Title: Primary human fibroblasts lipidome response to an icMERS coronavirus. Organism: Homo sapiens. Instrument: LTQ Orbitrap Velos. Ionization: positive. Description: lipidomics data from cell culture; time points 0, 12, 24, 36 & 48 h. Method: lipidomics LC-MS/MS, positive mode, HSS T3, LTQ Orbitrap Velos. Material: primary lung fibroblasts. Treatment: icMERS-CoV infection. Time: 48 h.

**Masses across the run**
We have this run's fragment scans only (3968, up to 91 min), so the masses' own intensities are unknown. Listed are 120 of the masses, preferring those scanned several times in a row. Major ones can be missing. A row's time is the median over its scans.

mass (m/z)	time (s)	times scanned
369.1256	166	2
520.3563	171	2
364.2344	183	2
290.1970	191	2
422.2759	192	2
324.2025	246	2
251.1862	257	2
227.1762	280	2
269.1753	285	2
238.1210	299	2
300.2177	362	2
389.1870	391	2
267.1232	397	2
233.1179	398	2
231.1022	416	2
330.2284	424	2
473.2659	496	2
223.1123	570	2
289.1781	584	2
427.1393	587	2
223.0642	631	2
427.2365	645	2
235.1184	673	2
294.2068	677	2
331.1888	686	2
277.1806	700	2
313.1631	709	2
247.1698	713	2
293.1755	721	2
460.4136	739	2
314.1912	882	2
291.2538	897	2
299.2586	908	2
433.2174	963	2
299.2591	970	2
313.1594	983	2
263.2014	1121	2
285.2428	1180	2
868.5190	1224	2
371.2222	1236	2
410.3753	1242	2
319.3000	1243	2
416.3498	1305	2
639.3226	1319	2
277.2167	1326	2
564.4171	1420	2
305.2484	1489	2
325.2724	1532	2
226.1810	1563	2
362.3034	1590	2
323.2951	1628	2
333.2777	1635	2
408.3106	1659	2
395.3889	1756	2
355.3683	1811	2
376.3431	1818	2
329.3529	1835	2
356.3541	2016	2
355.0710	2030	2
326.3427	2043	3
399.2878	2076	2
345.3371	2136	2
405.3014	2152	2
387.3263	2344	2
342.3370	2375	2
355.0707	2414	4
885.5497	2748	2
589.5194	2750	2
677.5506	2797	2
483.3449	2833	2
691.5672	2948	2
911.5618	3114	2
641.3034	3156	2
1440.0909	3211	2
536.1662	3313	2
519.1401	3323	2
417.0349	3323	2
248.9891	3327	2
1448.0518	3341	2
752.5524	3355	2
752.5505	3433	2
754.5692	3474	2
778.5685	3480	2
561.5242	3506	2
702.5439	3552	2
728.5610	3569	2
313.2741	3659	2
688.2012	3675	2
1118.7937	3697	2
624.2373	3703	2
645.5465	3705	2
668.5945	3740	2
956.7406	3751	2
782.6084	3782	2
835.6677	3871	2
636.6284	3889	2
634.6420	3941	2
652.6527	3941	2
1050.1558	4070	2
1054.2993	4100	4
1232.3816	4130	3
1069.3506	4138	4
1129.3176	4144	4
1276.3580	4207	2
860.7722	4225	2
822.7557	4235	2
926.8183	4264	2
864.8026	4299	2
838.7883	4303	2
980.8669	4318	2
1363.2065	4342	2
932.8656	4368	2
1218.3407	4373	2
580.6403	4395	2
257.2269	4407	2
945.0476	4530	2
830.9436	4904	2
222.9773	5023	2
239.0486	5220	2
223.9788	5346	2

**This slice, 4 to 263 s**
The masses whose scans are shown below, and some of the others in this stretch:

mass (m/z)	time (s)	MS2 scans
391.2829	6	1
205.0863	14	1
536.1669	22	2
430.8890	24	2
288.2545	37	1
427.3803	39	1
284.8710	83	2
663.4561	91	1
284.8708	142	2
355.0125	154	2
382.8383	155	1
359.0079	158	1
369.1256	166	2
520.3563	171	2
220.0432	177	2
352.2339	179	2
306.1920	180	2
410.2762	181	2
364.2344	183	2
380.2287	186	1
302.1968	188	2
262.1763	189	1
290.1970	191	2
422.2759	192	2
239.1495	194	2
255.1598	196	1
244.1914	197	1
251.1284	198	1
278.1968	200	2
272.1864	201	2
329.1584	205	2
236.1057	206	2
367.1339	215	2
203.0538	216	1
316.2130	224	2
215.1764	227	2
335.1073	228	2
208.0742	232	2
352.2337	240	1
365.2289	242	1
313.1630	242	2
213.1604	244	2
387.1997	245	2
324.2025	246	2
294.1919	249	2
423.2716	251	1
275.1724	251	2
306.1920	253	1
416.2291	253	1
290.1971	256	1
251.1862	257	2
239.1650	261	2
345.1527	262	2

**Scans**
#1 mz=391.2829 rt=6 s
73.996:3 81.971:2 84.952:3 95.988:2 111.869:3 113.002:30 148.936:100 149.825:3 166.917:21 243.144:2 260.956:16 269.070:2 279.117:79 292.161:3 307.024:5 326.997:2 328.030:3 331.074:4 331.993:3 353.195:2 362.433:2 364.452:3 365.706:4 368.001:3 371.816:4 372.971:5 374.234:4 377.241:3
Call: Tentative composition C24H39O4+. This scan alone may not settle the call. Some main peaks are unassigned, so the spectrum may be mixed.

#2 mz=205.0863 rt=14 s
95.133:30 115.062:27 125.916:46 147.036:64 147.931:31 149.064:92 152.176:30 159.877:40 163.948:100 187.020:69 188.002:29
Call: Likely inorganic or metal-containing ion. This scan alone may not settle the call.

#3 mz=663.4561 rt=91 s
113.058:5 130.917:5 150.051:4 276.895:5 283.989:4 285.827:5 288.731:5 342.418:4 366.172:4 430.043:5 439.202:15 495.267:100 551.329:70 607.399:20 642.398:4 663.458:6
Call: No formula scored well. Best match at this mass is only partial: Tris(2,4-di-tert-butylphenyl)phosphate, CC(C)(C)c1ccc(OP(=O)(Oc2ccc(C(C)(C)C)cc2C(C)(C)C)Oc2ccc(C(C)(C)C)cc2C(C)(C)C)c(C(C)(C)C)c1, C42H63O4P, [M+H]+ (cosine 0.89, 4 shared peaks).

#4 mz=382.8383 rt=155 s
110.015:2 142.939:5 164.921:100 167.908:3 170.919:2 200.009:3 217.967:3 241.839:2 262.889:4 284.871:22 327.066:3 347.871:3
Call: Likely inorganic or metal-containing ion.

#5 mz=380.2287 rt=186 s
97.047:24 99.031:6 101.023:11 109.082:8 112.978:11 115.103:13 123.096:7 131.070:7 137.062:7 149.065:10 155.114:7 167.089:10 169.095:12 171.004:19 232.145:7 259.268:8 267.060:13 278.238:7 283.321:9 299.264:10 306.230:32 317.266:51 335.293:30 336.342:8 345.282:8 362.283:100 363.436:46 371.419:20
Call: Precursor loses C2H2O3 to 306.230. Low-mass fragments fit 101.023 C4H5O3+. No formula scored well. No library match.

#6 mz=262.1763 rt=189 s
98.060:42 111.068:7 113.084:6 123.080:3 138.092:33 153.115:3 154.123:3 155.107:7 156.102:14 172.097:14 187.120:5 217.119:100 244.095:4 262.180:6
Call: Precursor loses C2H7N to 217.119. Ranked ion formulas (unconfirmed): C11H24N3O4+ 0.68. Assuming C11H24N3O4+: fragments: 217.119 C9H17N2O4+, 172.097 C8H14NO3+, 156.102 C8H14NO2+, 155.107 C9H15O2+, 138.092 C8H12NO+, 98.060 C5H8NO+. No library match.

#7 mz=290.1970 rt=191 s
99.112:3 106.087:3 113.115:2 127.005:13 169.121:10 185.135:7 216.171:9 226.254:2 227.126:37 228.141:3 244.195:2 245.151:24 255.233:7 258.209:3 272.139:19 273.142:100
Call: Tentative composition C14H28NO5+. This scan alone may not settle the call. Some main peaks are unassigned, so the spectrum may be mixed.

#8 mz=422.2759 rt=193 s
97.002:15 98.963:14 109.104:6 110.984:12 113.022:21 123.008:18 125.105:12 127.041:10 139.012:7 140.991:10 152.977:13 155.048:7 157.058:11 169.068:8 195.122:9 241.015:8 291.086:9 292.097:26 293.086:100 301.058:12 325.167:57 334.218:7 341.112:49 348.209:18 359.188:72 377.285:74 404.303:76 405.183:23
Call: The ion is C20H40NO8+. This scan alone may not settle the call. Some main peaks are unassigned, so the spectrum may be mixed.

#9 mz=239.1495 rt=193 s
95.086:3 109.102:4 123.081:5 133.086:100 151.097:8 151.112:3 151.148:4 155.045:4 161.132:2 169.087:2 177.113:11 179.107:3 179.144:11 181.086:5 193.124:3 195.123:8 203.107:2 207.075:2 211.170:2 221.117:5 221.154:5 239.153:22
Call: [M+H]+ of C10H22O6, probably pentaethylene glycol, OCCOCCOCCOCCOCCO. Likely class: Organooxygen compounds.
Peak formulas, by exact mass: 123.081 = C8H11O+; 133.086 = C6H13O3+ (*CCOCCOCCO); 151.097 = C6H15O4+ (*OCCOCCOCCO); 177.113 = C8H17O4+ (*CCOCCOCCOCCO); 195.123 = C8H19O5+ (C2H4O lost)
Structure candidates for C10H22O6 [M+H]+, most likely first: pentaethylene glycol, OCCOCCOCCOCCOCCO, p=0.87; other, p=0.13

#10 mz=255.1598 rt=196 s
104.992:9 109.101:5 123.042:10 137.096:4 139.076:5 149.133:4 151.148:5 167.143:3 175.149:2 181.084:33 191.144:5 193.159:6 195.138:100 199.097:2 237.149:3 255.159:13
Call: C14H23O4+; most likely C14H22O4 as [M+H]+. No structure assigned.
Peak formulas, by exact mass: 109.101 = C8H13+; 139.076 = C8H11O2+; 151.148 = C11H19+; 191.144 = C13H19O+ (CH2O2 + H2O lost); 193.159 = C13H21O+ (CH2O3 lost); 195.138 = C12H19O2+ (C2H4O2 lost); 255.159 = C14H23O4+ (precursor)

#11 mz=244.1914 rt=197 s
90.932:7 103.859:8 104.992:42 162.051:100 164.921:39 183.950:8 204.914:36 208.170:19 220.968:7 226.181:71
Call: The ion is C13H26NO3+. This scan alone may not settle the call. Some main peaks are unassigned, so the spectrum may be mixed.

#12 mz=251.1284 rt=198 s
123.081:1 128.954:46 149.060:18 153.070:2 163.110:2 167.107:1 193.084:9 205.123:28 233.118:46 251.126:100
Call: Precursor loses H2O to 233.118, CH2O2 to 205.123. No formula scored well. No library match.

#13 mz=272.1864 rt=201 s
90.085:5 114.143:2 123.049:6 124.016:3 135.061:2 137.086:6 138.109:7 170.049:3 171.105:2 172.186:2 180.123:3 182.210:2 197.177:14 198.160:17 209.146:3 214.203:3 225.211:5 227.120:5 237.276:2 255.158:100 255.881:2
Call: Tentative composition C14H26NO4+.

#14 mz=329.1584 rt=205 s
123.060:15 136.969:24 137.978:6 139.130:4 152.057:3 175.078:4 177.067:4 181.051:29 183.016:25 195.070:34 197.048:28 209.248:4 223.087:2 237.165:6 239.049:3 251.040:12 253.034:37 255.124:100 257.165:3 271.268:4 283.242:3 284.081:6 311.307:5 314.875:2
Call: Tentative composition C14H26NaO7+. This scan alone may not settle the call. Some main peaks are unassigned, so the spectrum may be mixed.

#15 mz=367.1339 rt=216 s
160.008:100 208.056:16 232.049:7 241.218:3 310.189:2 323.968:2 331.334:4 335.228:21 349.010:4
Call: The ion is C17H23N2O5S+. This scan alone may not settle the call.

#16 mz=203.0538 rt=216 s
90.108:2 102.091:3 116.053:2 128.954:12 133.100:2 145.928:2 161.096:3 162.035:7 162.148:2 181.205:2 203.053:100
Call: No formula scored well. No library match.

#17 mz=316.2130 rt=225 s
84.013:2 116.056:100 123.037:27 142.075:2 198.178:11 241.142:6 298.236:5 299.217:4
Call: The ion is C16H30NO5+. This scan alone may not settle the call.

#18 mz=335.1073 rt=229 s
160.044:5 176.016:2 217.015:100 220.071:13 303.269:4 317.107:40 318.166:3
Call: The ion is C16H19N2O4S+. This scan alone may not settle the call. Some main peaks are unassigned, so the spectrum may be mixed.

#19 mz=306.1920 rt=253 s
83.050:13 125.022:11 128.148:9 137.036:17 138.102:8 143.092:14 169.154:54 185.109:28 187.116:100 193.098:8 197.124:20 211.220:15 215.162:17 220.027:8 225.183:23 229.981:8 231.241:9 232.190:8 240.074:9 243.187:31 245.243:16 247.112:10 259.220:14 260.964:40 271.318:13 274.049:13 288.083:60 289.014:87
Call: Low-mass fragments fit 138.102 C7H12N3+. No formula scored well. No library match.

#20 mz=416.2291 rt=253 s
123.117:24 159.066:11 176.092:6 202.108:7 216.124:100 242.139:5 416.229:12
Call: C20H34NO8+; most likely C20H33NO8 as [M+H]+. No structure assigned.
Peak formulas, by exact mass: 123.117 = C9H15+; 159.066 = C7H11O4+; 176.092 = C7H14NO4+; 202.108 = C9H16NO4+; 216.124 = C10H18NO4+; 242.139 = C12H20NO4+; 416.229 = C20H34NO8+ (precursor)
Structure candidates for C20H33NO8 [M+H]+, most likely first: COC(=O)CCC(=O)OCCN1C(C)(C)CC(OC(=O)CCC(=O)O)CC1(C)C (in silico), p=0.13; other, p=0.87

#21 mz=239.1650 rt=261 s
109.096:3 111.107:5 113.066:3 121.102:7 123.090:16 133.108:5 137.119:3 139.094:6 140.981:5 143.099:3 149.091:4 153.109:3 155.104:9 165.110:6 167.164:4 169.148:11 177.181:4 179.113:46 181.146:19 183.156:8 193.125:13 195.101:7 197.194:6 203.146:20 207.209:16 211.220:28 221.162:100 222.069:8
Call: The ion is C14H23O3+. This scan alone may not settle the call. Some main peaks are unassigned, so the spectrum may be mixed.

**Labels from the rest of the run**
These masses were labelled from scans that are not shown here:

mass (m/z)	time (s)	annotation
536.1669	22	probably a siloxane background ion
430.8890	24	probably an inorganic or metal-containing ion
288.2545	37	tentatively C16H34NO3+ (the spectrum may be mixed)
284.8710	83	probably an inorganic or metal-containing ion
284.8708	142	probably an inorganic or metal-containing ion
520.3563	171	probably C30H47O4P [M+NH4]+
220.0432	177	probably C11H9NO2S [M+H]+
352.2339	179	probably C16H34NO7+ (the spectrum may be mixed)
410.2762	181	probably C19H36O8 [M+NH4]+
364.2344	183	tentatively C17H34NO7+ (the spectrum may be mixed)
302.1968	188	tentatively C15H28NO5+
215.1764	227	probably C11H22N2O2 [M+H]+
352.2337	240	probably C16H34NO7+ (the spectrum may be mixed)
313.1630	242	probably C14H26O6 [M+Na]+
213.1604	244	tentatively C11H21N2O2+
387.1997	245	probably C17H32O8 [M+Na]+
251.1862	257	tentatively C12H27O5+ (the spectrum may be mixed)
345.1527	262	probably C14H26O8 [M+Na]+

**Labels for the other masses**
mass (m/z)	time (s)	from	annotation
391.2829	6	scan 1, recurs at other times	tentatively C24H39O4+ (the spectrum may be mixed) (perhaps background, or a peak's tail)
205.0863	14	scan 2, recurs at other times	probably an inorganic or metal-containing ion (perhaps background, or a peak's tail)
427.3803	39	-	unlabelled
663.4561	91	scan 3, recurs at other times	unlabelled (perhaps background, or a peak's tail)
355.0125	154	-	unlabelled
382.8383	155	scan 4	probably an inorganic or metal-containing ion
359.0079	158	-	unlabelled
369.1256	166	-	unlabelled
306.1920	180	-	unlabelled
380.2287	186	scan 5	unlabelled
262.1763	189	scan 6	unlabelled
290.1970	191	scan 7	tentatively C14H28NO5+ (the spectrum may be mixed)
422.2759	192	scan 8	probably C20H40NO8+ (the spectrum may be mixed)
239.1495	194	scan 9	likely pentaethylene glycol, C10H22O6 [M+H]+, usually a lab contaminant
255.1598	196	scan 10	probably C14H22O4 [M+H]+
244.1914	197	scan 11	probably C13H26NO3+ (the spectrum may be mixed)
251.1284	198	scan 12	unlabelled
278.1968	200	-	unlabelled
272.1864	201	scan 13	tentatively C14H26NO4+
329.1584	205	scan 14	tentatively C14H26NaO7+ (the spectrum may be mixed)
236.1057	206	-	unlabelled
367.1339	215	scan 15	probably C17H23N2O5S+
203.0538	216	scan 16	unlabelled
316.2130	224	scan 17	probably C16H30NO5+
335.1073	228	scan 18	probably C16H19N2O4S+ (the spectrum may be mixed)
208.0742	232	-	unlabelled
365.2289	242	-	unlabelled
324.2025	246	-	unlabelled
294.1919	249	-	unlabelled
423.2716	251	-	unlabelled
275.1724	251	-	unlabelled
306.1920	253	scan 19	unlabelled
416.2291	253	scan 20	probably C20H33NO8 [M+H]+
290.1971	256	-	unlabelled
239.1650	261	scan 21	probably C14H23O3+ (the spectrum may be mixed)